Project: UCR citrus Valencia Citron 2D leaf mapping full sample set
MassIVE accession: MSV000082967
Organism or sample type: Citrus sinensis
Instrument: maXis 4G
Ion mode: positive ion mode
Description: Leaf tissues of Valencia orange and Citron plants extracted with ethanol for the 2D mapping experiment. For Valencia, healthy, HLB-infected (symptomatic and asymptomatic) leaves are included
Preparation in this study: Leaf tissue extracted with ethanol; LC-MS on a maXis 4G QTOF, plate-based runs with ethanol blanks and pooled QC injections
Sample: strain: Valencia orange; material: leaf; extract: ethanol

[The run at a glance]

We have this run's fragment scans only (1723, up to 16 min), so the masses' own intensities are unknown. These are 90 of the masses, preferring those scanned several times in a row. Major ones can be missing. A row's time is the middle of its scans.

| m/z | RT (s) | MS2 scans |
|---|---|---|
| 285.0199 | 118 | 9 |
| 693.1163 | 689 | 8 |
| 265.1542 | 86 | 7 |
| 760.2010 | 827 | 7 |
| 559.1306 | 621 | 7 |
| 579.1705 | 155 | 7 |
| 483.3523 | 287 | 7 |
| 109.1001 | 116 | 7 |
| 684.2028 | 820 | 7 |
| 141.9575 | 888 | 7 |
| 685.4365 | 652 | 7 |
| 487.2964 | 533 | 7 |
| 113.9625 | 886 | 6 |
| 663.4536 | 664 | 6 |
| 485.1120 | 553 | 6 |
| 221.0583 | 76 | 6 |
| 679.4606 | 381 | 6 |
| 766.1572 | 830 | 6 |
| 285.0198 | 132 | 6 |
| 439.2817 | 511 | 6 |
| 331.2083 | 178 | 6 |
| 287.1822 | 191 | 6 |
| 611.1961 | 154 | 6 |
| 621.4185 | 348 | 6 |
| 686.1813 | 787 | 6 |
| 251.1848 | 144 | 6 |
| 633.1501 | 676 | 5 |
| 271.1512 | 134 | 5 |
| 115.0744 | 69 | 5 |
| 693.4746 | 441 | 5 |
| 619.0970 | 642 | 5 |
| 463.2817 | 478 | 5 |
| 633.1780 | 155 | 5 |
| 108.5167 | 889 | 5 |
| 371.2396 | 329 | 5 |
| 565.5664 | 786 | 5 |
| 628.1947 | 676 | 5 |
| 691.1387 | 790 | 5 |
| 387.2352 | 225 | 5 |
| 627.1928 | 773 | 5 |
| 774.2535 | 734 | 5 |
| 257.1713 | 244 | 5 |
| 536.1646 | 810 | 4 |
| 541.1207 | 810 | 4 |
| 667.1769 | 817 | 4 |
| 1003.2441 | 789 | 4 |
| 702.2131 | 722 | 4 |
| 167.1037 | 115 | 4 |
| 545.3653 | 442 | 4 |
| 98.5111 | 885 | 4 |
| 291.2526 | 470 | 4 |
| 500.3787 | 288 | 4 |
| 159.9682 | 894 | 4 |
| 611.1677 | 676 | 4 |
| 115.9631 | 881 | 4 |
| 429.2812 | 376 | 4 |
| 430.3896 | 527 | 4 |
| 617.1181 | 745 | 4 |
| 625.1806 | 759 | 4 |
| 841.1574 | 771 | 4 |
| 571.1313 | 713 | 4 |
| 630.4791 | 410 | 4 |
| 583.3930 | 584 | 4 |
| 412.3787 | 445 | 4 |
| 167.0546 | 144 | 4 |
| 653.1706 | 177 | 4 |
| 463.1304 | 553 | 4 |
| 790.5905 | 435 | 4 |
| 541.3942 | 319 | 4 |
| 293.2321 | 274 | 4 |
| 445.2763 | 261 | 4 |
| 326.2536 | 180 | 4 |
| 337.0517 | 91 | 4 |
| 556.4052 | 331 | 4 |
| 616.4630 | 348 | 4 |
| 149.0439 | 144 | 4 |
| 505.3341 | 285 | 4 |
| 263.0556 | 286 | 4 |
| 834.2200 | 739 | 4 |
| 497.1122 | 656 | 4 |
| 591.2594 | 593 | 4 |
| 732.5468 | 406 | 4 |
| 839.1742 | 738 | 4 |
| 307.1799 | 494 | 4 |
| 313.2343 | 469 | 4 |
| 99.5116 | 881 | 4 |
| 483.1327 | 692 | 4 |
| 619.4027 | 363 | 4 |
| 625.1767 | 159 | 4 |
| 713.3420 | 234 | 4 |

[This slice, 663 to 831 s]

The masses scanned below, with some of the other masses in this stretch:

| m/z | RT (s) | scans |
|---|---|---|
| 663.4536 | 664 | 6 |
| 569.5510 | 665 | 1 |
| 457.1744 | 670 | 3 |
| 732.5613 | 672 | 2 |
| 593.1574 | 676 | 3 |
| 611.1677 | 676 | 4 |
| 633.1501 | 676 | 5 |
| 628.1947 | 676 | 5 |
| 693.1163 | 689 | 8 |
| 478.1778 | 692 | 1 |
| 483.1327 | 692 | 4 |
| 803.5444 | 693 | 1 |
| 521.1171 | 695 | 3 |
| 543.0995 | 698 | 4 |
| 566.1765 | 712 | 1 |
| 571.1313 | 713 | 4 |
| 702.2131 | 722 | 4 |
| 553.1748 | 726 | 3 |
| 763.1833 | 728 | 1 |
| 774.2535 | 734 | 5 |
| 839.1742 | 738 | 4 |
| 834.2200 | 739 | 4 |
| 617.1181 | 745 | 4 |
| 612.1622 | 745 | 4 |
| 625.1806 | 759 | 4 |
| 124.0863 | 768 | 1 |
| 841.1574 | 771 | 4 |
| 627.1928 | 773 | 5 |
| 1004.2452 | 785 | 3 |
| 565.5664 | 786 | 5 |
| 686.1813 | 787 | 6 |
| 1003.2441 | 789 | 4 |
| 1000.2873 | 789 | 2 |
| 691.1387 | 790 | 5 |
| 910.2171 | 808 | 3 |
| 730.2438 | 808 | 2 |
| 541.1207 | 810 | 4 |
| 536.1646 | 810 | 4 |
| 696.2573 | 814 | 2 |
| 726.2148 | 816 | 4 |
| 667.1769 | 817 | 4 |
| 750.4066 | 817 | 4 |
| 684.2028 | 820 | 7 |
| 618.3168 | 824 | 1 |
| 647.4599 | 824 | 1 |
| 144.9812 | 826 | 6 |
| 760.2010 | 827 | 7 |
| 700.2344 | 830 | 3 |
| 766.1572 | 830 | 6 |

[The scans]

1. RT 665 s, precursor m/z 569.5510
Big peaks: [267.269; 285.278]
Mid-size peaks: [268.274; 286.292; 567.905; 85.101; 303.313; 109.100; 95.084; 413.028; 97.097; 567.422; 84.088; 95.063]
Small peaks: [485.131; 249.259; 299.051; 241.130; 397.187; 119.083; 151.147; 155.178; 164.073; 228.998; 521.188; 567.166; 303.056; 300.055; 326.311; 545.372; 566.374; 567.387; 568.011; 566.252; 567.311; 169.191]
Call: Composition C36H73O4+; not identified further. Estimated probability 0.91.
Peak formulas, by exact mass:
m/z 85.101 C6H13+
m/z 109.100 C8H13+
m/z 151.147 C11H19+
m/z 155.178 C11H23+
m/z 249.259 C18H33+
m/z 267.269 C18H35O+
m/z 285.278 C18H37O2+

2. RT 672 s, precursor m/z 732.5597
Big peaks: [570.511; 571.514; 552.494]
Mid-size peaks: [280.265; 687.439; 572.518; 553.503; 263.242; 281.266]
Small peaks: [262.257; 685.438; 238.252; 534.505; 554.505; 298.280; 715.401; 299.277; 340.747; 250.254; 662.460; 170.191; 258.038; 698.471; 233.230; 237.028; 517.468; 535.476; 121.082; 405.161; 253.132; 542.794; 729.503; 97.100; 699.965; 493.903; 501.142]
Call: Ion C40H78NO10+, likely [M+H]+ of C40H77NO10; structure open. Estimated probability 0.93. Likely class: Sphingolipids.
Peak formulas, by exact mass:
m/z 170.191 C11H24N+
m/z 238.252 C16H32N+
m/z 250.254 C17H32N+
m/z 280.265 C18H34NO+
m/z 534.505 C38H64N+
m/z 552.494 C34H66NO4+
m/z 570.511 C34H68NO5+

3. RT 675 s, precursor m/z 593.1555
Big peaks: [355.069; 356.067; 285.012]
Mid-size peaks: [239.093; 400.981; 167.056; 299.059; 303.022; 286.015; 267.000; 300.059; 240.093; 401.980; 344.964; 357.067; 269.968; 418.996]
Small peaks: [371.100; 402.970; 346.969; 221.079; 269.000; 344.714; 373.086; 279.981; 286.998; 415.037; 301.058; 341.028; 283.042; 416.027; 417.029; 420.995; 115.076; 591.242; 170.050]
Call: Reads as siloxane background ion. A better scan would help confirm this. Estimated probability 0.93.

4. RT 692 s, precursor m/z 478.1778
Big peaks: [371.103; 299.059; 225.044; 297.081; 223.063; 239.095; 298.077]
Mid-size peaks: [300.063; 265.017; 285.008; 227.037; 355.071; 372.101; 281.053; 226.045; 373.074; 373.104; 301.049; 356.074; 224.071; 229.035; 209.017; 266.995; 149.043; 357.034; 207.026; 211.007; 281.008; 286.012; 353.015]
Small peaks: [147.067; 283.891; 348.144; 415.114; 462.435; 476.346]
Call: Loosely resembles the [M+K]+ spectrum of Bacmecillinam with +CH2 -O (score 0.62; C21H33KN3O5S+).

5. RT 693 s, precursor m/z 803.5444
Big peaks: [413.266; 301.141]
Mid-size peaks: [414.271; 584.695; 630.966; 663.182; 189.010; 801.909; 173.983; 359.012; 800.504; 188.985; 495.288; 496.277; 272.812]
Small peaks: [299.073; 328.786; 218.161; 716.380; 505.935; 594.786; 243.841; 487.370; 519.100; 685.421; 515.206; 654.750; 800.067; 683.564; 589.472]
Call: Tentative composition C48H76NaO8+. Estimated probability 0.59.
Peak formulas, by exact mass:
m/z 487.370 C29H52NaO4+
m/z 495.288 C25H44NaO8+
m/z 683.564 C44H75O5+

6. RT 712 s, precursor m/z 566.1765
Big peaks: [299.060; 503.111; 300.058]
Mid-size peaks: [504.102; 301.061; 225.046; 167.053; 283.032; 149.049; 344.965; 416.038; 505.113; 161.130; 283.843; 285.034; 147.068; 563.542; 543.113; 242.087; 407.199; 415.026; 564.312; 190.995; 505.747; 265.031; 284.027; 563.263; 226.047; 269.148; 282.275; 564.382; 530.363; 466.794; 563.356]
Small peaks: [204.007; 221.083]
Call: Reads as siloxane background ion. A better scan would help confirm this. Estimated probability 0.93.

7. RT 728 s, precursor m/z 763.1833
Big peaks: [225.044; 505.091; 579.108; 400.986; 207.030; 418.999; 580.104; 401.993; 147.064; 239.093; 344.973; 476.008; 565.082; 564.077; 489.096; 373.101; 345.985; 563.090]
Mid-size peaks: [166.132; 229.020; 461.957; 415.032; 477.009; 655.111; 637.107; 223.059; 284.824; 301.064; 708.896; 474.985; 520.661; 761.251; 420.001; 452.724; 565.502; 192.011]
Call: Tentative composition C36H36NaO17+. Estimated probability 0.57.
Peak formulas, by exact mass:
m/z 147.064 C6H11O4+
m/z 207.030 C10H7O5+

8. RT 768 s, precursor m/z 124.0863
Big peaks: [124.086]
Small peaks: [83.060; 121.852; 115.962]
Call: Composition C6H10N3+; not identified further. Estimated probability 0.98.
Peak formulas, by exact mass:
m/z 83.060 C4H7N2+
m/z 124.086 C6H10N3+ precursor

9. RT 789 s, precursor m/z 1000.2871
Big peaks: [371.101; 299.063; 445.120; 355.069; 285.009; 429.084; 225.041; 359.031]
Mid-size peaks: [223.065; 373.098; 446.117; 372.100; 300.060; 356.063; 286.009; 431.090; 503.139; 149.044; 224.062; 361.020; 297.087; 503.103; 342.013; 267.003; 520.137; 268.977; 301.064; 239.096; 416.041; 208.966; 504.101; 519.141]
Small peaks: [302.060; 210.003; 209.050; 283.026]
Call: Reads as siloxane background ion. A better scan would help confirm this. Estimated probability 0.93.

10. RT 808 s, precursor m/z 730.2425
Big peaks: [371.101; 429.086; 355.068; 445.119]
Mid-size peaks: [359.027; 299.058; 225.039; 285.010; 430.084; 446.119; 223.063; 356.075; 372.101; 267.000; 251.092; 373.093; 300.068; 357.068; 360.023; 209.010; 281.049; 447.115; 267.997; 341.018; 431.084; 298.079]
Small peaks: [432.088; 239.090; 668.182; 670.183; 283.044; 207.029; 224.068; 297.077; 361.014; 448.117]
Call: Reads as siloxane background ion. Estimated probability 0.95.

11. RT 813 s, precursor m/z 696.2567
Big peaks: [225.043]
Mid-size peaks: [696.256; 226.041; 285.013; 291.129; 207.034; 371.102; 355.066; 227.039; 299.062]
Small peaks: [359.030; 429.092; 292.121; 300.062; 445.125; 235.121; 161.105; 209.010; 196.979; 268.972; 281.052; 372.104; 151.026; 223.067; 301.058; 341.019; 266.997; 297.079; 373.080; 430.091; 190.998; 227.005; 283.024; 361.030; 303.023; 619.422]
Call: Reads as siloxane background ion. Estimated probability 0.95.

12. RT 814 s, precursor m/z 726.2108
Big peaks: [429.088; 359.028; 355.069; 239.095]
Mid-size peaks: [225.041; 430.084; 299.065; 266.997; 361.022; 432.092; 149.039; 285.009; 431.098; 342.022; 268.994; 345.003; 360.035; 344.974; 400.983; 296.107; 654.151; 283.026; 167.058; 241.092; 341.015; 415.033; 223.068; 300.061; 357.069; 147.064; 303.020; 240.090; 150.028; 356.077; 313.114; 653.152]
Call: Reads as siloxane background ion. Estimated probability 0.95.

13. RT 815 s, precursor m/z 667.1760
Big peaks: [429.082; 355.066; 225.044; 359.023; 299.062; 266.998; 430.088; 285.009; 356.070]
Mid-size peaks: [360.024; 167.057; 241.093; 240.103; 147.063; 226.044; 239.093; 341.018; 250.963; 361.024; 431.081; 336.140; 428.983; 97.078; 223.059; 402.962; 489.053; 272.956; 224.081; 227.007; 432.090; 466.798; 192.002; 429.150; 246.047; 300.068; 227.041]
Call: Reads as siloxane background ion. Estimated probability 0.95.

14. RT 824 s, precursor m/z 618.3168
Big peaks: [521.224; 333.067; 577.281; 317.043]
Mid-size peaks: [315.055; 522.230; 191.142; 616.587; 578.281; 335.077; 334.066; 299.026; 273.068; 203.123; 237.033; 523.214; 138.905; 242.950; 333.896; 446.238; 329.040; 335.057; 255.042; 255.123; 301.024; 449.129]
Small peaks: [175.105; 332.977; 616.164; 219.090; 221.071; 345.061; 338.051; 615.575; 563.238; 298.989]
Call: Candidate ion formulas, none certain: C29H48NO13+ 0.11.

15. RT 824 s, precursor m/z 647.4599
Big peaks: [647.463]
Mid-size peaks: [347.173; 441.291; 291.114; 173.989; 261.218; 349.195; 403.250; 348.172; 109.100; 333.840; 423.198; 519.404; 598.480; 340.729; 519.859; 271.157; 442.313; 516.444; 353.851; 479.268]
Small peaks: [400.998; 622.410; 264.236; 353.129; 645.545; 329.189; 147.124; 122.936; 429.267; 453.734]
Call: Tentative composition C42H64O3P+.

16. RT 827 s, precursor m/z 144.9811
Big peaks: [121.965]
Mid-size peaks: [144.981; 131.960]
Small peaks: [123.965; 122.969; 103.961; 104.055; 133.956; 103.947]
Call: Reads as inorganic or metal-containing ion. Estimated probability 0.80.

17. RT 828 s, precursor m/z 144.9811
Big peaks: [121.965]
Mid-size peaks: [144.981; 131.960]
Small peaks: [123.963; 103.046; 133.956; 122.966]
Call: Reads as inorganic or metal-containing ion. Estimated probability 0.80.

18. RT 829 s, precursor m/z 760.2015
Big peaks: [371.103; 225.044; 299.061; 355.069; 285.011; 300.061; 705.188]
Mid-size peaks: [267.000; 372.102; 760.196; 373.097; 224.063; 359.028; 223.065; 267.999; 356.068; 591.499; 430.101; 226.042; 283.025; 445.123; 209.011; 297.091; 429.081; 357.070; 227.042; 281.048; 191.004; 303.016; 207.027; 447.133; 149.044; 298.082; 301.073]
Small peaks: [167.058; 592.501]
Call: Reads as siloxane background ion. Estimated probability 0.95.

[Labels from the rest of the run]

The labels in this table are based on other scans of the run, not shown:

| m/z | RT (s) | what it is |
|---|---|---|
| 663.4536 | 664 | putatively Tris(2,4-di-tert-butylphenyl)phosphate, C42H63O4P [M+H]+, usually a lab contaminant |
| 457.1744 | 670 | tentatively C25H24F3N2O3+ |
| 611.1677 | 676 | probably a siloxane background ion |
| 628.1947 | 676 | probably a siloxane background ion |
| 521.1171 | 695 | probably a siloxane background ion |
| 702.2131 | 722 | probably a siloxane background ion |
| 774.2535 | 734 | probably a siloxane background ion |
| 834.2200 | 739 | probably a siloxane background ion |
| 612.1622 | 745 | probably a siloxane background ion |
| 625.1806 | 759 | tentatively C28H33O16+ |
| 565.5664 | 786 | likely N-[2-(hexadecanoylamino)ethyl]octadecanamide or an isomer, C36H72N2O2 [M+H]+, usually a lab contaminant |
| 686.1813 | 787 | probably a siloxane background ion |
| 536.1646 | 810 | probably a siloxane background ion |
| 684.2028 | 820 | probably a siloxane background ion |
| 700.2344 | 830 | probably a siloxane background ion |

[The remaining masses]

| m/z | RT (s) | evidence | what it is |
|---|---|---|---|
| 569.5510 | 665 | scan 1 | C36H73O4+ |
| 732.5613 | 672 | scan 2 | probably C40H77NO10 [M+H]+ |
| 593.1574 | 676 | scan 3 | probably a siloxane background ion |
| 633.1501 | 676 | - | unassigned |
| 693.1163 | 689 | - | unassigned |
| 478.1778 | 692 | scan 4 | unassigned |
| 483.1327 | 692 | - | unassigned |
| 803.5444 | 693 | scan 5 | tentatively C48H76NaO8+ |
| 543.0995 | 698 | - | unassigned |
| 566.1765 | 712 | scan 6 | probably a siloxane background ion |
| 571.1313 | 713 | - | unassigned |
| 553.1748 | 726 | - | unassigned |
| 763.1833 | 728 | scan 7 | tentatively C36H36NaO17+ |
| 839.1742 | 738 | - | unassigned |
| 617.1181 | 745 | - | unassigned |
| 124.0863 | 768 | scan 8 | C6H10N3+ |
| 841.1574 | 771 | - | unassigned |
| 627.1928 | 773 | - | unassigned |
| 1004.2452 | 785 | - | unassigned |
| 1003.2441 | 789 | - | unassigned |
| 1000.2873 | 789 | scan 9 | probably a siloxane background ion |
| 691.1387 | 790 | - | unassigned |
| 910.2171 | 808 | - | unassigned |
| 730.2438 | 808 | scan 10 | probably a siloxane background ion |
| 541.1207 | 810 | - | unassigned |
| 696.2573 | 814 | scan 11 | probably a siloxane background ion |
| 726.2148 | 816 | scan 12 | probably a siloxane background ion |
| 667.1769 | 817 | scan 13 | probably a siloxane background ion |
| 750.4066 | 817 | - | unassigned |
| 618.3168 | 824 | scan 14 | unassigned |
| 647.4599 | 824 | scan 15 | tentatively C42H64O3P+ |
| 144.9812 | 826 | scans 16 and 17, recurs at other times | probably an inorganic or metal-containing ion (perhaps background, or a peak's tail) |
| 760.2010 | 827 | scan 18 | probably a siloxane background ion |
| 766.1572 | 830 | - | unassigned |